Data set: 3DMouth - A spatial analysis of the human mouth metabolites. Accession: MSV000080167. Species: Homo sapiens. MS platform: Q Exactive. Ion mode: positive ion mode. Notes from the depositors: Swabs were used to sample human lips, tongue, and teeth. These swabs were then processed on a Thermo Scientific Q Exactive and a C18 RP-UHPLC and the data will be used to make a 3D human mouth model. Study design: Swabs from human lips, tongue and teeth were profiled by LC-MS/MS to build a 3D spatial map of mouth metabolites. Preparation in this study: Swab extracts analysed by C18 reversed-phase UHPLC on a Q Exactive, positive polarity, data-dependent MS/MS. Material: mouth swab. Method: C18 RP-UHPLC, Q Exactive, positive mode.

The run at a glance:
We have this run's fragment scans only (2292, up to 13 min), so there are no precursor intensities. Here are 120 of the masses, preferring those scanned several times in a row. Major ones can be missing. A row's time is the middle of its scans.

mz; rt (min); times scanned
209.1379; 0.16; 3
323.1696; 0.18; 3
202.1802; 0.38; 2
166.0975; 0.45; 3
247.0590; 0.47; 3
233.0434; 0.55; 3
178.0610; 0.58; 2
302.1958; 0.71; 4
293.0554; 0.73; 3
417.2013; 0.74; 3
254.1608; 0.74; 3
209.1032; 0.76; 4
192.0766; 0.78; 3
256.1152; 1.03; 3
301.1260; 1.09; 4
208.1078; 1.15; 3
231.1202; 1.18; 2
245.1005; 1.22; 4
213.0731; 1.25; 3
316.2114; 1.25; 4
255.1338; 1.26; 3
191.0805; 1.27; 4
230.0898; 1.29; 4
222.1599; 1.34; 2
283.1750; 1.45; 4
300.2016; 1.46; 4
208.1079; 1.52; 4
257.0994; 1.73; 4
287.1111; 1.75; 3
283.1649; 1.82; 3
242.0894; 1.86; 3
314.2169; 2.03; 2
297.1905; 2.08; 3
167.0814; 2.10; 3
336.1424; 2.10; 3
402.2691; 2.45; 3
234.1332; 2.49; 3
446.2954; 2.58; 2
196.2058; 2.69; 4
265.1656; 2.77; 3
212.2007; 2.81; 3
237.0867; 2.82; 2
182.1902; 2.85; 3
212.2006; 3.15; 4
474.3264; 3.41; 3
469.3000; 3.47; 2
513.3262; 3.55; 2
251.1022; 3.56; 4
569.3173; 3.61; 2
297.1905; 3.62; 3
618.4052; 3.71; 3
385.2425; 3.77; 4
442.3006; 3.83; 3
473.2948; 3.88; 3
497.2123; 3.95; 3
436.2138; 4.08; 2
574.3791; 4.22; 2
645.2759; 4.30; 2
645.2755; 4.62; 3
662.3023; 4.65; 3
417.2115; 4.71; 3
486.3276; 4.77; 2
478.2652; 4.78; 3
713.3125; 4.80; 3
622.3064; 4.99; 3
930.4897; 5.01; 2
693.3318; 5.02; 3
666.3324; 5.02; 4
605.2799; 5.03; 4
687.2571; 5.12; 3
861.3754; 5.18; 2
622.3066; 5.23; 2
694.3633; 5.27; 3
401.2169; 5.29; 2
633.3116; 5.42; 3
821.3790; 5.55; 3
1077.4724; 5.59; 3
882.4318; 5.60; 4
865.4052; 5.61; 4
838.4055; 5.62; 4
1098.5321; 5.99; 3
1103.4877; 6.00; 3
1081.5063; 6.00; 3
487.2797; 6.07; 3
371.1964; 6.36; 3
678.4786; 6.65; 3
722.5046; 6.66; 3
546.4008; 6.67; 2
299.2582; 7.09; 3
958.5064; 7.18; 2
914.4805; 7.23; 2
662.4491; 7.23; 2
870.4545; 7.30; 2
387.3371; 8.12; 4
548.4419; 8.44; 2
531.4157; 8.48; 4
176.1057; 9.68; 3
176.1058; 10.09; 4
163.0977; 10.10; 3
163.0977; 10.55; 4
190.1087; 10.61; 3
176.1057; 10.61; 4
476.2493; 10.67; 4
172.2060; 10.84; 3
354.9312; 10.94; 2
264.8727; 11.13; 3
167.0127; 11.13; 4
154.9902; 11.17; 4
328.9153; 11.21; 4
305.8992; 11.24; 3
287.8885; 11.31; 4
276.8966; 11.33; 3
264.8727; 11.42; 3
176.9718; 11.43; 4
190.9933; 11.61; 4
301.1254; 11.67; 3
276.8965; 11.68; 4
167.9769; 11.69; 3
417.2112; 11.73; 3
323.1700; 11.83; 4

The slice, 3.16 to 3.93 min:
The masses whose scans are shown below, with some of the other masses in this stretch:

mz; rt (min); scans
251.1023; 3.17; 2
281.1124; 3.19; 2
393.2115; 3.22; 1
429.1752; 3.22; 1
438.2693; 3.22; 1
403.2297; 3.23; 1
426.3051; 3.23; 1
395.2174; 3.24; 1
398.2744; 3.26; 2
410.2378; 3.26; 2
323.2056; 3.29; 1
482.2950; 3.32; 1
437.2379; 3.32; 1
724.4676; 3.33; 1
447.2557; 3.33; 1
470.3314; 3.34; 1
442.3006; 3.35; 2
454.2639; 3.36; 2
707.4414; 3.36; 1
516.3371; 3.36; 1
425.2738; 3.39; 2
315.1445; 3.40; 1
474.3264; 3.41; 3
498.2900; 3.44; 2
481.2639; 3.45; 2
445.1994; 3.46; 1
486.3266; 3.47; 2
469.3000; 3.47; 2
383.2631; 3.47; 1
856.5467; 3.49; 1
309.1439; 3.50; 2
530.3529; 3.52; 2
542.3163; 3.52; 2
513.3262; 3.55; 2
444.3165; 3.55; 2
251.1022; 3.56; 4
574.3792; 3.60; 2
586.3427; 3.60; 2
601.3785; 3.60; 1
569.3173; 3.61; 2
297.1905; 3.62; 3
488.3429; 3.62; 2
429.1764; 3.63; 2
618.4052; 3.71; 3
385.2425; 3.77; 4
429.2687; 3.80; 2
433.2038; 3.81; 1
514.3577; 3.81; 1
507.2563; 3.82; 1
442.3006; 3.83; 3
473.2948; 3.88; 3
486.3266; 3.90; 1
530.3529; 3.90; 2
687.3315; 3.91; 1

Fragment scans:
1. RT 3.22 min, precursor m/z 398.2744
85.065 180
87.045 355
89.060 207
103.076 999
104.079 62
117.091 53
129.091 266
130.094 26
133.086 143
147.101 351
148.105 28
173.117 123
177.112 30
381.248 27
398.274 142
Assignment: Peaks explained: 103.076 C5H11O2+, 87.045 C4H7O2+. [M+NH4]+ of C18H36O8; best candidate, uncertain: C=CCOCCOCCOCCOCCOCCOCCOCCOC. Estimated probability 0.69. Class: Organooxygen compounds.
Possible structures for C18H36O8 [M+NH4]+ (probability):
C=CCOCCOCCOCCOCCOCCOCCOCCOC 0.69
something else 0.31

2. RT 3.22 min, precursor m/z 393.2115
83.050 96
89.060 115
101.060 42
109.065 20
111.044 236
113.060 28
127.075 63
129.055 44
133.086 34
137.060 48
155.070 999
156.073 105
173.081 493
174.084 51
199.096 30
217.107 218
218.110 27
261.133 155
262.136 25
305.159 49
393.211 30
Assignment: Likely Octaethylene glycol, OCCOCCOCCOCCOCCOCCOCCOCCO or a close isomer (C16H34O9, [M+Na]+). Another ion of the same compound would help confirm this. Estimated probability 0.77.

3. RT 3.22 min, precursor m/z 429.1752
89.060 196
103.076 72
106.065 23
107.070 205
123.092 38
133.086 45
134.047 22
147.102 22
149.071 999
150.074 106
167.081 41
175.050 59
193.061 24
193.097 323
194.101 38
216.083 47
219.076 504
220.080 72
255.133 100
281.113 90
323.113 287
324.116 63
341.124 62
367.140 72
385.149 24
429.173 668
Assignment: Ion formula C18H30NaO10+; adduct and structure open. Another ion of the same compound would help confirm this.

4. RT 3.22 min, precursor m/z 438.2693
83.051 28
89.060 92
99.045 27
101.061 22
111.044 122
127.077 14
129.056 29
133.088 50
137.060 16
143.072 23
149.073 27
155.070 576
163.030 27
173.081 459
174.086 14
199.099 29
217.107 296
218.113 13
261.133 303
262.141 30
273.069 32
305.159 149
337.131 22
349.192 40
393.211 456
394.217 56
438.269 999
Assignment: Precursor loses C2H7N to 393.211. By mass alone: 89.060 C4H9O2+. Formula candidates: C20H40NO9+, score 0.42; C24H40NO4S+, score 0.10.

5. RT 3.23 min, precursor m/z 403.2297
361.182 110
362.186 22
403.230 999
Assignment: Elutes with scan 1, and the two masses fit one molecule, C18H36O8, as [M+NH4]+ there and [M+Na]+ here. Precursor loses C3H6 to 361.182. [M+Na]+ of C18H36O8; best candidate, uncertain: C=CCOCCOCCOCCOCCOCCOCCOCCOC. Estimated probability 0.63. Class: Organooxygen compounds. Another ion of the same compound would help confirm this.

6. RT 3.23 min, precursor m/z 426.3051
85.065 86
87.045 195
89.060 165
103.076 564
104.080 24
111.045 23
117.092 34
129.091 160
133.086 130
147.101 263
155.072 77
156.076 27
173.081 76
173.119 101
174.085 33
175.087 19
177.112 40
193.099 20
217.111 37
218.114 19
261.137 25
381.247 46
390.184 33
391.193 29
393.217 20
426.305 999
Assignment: By mass alone: 89.060 C4H9O2+, 87.045 C4H7O2+. Formula candidates: C20H44NO8+, score 0.37.

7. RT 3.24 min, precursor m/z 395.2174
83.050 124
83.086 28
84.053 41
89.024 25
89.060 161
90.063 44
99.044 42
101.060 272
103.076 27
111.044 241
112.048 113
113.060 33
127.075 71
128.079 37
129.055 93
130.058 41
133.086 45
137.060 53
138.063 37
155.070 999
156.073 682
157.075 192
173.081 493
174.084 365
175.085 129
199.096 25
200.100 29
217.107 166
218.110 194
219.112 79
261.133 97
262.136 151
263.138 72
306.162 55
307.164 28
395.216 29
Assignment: Ion formula probably C18H33O9+. The selected precursor is its M+2 isotope peak. Estimated probability 0.68.

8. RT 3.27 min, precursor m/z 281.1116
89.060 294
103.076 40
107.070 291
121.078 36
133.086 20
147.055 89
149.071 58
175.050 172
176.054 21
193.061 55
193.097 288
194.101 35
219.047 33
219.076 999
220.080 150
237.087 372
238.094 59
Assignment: Ion formula probably C13H17N2O5+. A better scan would help confirm this. Estimated probability 0.66.
Possible structures for C13H18N2O6 [M+H-H2O]+ (probability):
Cc1ccc(NC(=O)OCCO)cc1NC(=O)OCCO 0.21
something else 0.79

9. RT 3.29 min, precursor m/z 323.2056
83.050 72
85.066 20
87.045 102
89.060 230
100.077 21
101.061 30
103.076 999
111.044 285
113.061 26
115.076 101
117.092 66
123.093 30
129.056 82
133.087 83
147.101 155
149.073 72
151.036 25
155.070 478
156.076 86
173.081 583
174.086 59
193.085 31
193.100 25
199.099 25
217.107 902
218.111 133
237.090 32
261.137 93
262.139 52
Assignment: Ion C15H31O7+, likely [M+H]+ of C15H30O7; structure open. Estimated probability 0.87.

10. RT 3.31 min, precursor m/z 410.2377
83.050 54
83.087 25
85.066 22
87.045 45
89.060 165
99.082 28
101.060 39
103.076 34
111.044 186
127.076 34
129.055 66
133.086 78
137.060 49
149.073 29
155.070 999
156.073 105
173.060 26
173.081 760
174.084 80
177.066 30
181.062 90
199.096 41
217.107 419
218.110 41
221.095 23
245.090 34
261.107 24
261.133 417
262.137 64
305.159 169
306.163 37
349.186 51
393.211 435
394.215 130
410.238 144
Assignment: Precursor loses NH3 to 393.211. Fragments: 393.211 C18H33O9+, 217.107 C10H17O5+, 173.081 C8H13O4+. Ion C18H36NO9+, likely [M+NH4]+ of C18H32O9; structure open. Estimated probability 0.89.
Possible structures for C18H32O9 [M+NH4]+ (probability):
O=C1CCCCC(=O)OCCOCCOCCOCCOCCOCCO1 (in silico) 0.12
something else 0.88

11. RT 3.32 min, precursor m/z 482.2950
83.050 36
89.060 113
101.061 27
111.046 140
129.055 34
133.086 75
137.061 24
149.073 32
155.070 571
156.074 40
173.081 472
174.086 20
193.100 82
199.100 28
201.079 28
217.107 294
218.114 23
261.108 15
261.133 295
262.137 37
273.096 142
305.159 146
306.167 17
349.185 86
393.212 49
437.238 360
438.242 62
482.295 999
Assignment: Precursor loses C2H7N to 437.238. Fragments: 437.238 C20H37O10+, 305.159 C14H25O7+, 261.133 C12H21O6+, 217.107 C10H17O5+, 173.081 C8H13O4+, 111.046 C6H7O2+. Ion formula probably C22H44NO10+. Estimated probability 0.60.

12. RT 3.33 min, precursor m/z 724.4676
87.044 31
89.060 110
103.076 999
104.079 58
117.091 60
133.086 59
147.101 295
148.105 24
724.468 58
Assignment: [M+NH4]+ of C32H66O16; best candidate, uncertain: COCCOCCOCCOCCOCCOCCOCCOCCOCCOCCOCCOCCOCCOCCOCCOC. Estimated probability 0.67. Class: Organooxygen compounds.
Possible structures for C32H66O16 [M+NH4]+ (probability):
COCCOCCOCCOCCOCCOCCOCCOCCOCCOCCOCCOCCOCCOCCOCCOC 0.67
something else 0.33

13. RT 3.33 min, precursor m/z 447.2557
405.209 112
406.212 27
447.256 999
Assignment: Precursor loses C3H6 to 405.209. Ion C20H40NaO9+, likely [M+Na]+ of C20H40O9; structure open. Estimated probability 0.87. Class: Organooxygen compounds. Another ion of the same compound would help confirm this.

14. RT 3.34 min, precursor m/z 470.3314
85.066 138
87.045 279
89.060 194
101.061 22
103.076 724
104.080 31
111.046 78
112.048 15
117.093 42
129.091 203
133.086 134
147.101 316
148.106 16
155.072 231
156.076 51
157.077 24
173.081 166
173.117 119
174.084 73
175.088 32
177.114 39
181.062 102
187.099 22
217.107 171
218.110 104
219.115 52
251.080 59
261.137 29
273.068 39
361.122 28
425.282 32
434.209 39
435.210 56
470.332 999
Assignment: By mass alone: 89.060 C4H9O2+, 87.045 C4H7O2+.

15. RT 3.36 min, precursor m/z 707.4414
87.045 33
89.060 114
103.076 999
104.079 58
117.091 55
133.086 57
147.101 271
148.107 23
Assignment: Appears at about the same time as scan 12, and the two masses fit one molecule, C32H66O16, as [M+NH4]+ there and [M+H]+ here. That would make the ion C32H67O16+.
Possible structures for C32H66O16 [M+H]+ (probability):
COCCOCCOCCOCCOCCOCCOCCOCCOCCOCCOCCOCCOCCOCCOCCOC 0.46
something else 0.54

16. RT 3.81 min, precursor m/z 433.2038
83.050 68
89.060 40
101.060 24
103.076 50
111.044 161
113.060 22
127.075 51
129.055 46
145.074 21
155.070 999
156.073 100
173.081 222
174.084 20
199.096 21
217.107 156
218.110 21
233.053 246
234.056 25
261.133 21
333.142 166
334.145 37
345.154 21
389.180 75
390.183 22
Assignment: Peaks explained: 389.180 C18H29O9+, 217.107 C10H17O5+, 173.081 C8H13O4+, 111.044 C6H7O2+. [M+H]+ of C20H32O10; best candidate, uncertain: 1,4,7,14,17,20-hexaoxacyclohexacosane-8,13,21,26-tetrone, O=C1CCCCC(=O)OCCOCCOC(=O)CCCCC(=O)OCCOCCO1. Estimated probability 0.65. Class: Carboxylic acids and derivatives.
Possible structures for C20H32O10 [M+H]+ (probability):
1,4,7,14,17,20-hexaoxacyclohexacosane-8,13,21,26-tetrone, O=C1CCCCC(=O)OCCOCCOC(=O)CCCCC(=O)OCCOCCO1 0.65
something else 0.35

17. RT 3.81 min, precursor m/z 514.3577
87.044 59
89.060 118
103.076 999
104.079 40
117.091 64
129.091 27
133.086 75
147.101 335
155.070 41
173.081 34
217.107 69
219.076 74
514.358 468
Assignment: By mass alone: 89.060 C4H9O2+, 87.044 C4H7O2+.

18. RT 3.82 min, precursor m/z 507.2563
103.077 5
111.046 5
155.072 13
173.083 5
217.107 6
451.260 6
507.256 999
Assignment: Ion C22H44KO10+, likely [M+K]+ of C22H44O10; structure open. Another ion of the same compound would help confirm this. Estimated probability 0.71.

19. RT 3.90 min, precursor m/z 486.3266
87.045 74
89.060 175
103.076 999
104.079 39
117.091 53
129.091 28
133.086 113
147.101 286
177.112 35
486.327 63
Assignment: Appears at about the same time as scan 18, and the two masses fit one molecule, C22H44O10, as [M+K]+ there and [M+NH4]+ here. Assigned product ions: 147.101 C7H15O3+, 103.076 C5H11O2+, 89.060 C4H9O2+, 87.045 C4H7O2+. [M+NH4]+ of C22H44O10; best candidate, uncertain: C=CCOCCOCCOCCOCCOCCOCCOCCOCCOCCOC. Estimated probability 0.60. Class: Organooxygen compounds.
Possible structures for C22H44O10 [M+NH4]+ (probability):
C=CCOCCOCCOCCOCCOCCOCCOCCOCCOCCOC 0.60
something else 0.40

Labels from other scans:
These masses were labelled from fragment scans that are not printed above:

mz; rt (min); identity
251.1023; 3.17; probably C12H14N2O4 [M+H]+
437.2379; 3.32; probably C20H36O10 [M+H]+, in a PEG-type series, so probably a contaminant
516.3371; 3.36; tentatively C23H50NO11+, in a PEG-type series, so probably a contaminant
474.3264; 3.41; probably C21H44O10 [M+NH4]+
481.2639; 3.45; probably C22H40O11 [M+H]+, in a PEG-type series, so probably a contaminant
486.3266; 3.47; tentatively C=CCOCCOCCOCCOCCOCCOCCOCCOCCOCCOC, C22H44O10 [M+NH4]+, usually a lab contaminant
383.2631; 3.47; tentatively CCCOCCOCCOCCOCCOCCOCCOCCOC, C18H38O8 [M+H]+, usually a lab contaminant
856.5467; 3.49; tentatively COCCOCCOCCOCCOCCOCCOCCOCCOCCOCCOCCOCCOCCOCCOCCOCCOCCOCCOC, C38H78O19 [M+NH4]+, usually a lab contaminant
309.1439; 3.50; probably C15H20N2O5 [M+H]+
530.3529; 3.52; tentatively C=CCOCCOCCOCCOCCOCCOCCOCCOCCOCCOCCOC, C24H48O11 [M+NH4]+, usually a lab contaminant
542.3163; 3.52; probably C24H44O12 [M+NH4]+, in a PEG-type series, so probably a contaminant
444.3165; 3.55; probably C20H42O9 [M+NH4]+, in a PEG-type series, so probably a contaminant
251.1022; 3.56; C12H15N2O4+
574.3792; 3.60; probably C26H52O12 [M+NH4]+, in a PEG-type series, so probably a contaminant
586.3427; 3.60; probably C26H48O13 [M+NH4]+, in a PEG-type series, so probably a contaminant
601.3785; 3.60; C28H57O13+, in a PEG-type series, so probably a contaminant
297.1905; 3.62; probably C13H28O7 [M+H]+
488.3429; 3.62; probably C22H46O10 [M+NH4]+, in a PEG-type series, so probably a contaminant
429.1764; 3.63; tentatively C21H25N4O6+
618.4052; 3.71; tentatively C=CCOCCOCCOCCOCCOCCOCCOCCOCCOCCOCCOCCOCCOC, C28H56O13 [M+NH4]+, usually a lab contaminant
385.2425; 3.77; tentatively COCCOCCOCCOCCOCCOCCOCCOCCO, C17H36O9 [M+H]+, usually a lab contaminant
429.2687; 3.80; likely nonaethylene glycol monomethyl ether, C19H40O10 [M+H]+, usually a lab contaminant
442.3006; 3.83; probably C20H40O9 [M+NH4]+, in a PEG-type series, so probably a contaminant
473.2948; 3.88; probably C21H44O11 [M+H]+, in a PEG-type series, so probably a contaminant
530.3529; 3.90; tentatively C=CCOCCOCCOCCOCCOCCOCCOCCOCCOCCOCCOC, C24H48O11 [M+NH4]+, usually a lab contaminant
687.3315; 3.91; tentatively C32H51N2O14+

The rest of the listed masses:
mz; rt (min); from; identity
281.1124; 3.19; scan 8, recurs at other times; tentatively C13H17N2O5+ (perhaps background, or a peak's tail)
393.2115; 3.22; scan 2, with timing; likely Octaethylene glycol or an isomer, C16H34O9 [M+Na]+, usually a lab contaminant, though it may just be [M+H]+ of the molecule that gives 410.2378 (C18H32O9)
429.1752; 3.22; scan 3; probably C18H30NaO10+, in a PEG-type series, so probably a contaminant
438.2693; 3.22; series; probably an ethoxylated polymer, in a series 44.026 Da apart in neutral mass
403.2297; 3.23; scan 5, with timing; probably [M+Na]+ of the molecule that gives 398.2744 (tentatively C=CCOCCOCCOCCOCCOCCOCCOCCOC), usually a lab contaminant
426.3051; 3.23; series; probably an ethoxylated polymer, in a series 44.026 Da apart in neutral mass
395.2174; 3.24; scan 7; perhaps an isotope peak of C18H33O9+
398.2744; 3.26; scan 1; tentatively C=CCOCCOCCOCCOCCOCCOCCOCCOC, C18H36O8 [M+NH4]+, usually a lab contaminant
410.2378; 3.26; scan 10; probably C18H32O9 [M+NH4]+, in a PEG-type series, so probably a contaminant
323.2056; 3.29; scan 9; probably C15H30O7 [M+H]+
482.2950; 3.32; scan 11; tentatively C22H44NO10+, in a PEG-type series, so probably a contaminant
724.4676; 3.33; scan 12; tentatively COCCOCCOCCOCCOCCOCCOCCOCCOCCOCCOCCOCCOCCOCCOCCOC, C32H66O16 [M+NH4]+, usually a lab contaminant
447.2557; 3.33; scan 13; probably C20H40O9 [M+Na]+
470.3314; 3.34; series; probably an ethoxylated polymer, in a series 44.026 Da apart in neutral mass
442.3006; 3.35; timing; probably [M+NH4]+ of the molecule that gives 447.2557 (C20H40O9)
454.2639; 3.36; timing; probably [M+NH4]+ of the molecule that gives 437.2379 (C20H36O10), in a PEG-type series, so probably a contaminant
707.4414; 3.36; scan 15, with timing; probably [M+H]+ of the molecule that gives 724.4676 (C32H66O16), usually a lab contaminant
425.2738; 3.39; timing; probably [M+H]+ of the molecule that gives 447.2557 (C20H40O9)
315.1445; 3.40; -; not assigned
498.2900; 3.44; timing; probably [M+NH4]+ of the molecule that gives 481.2639 (C22H40O11), in a PEG-type series, so probably a contaminant
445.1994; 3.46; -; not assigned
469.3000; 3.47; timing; probably [M+H]+ of the molecule that gives 486.3266 (tentatively C=CCOCCOCCOCCOCCOCCOCCOCCOCCOCCOC), usually a lab contaminant
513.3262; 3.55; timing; probably [M+H]+ of the molecule that gives 530.3529 (tentatively C=CCOCCOCCOCCOCCOCCOCCOCCOCCOCCOCCOC), usually a lab contaminant
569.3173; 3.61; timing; probably [M+H]+ of the molecule that gives 586.3427 (C26H48O13), in a PEG-type series, so probably a contaminant
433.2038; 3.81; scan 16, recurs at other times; tentatively 1,4,7,14,17,20-hexaoxacyclohexacosane-8,13,21,26-tetrone, C20H32O10 [M+H]+, usually a lab contaminant (perhaps background, or a peak's tail)
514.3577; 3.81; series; probably an ethoxylated polymer, in a series 44.026 Da apart in neutral mass
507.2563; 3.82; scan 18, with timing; probably [M+K]+ of the molecule that gives 486.3266 (tentatively C=CCOCCOCCOCCOCCOCCOCCOCCOCCOCCOC), usually a lab contaminant
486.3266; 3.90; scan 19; tentatively C=CCOCCOCCOCCOCCOCCOCCOCCOCCOCCOC, C22H44O10 [M+NH4]+, usually a lab contaminant

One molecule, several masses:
- At 3.26 min, 2 masses probably come from one molecule, tentatively C=CCOCCOCCOCCOCCOCCOCCOCCOC (C18H36O8), usually a lab contaminant: 398.2744 [M+NH4]+ and 403.2297 [M+Na]+.
- At 3.32 min, 2 masses probably come from one molecule, C20H36O10, in a PEG-type series, so probably a contaminant: 437.2379 [M+H]+ and 454.2639 [M+NH4]+.
- At 3.33 min, 2 masses probably come from one molecule, tentatively COCCOCCOCCOCCOCCOCCOCCOCCOCCOCCOCCOCCOCCOCCOCCOC (C32H66O16), usually a lab contaminant: 724.4676 [M+NH4]+ and 707.4414 [M+H]+.
- At 3.33 min, 3 masses probably come from one molecule, C20H40O9: 447.2557 [M+Na]+, 425.2738 [M+H]+ and 442.3006 [M+NH4]+.
- At 3.45 min, 2 masses probably come from one molecule, C22H40O11, in a PEG-type series, so probably a contaminant: 481.2639 [M+H]+ and 498.2900 [M+NH4]+.
- At 3.47 min, 2 masses probably come from one molecule, tentatively C=CCOCCOCCOCCOCCOCCOCCOCCOCCOCCOC (C22H44O10), usually a lab contaminant: 486.3266 [M+NH4]+ and 469.3000 [M+H]+.
- At 3.52 min, 2 masses probably come from one molecule, tentatively C=CCOCCOCCOCCOCCOCCOCCOCCOCCOCCOCCOC (C24H48O11), usually a lab contaminant: 530.3529 [M+NH4]+ and 513.3262 [M+H]+.
- At 3.60 min, 2 masses probably come from one molecule, C26H48O13, in a PEG-type series, so probably a contaminant: 586.3427 [M+NH4]+ and 569.3173 [M+H]+.
- At 3.90 min, 2 masses probably come from one molecule, tentatively C=CCOCCOCCOCCOCCOCCOCCOCCOCCOCCOC (C22H44O10), usually a lab contaminant: 486.3266 [M+NH4]+ and 507.2563 [M+K]+.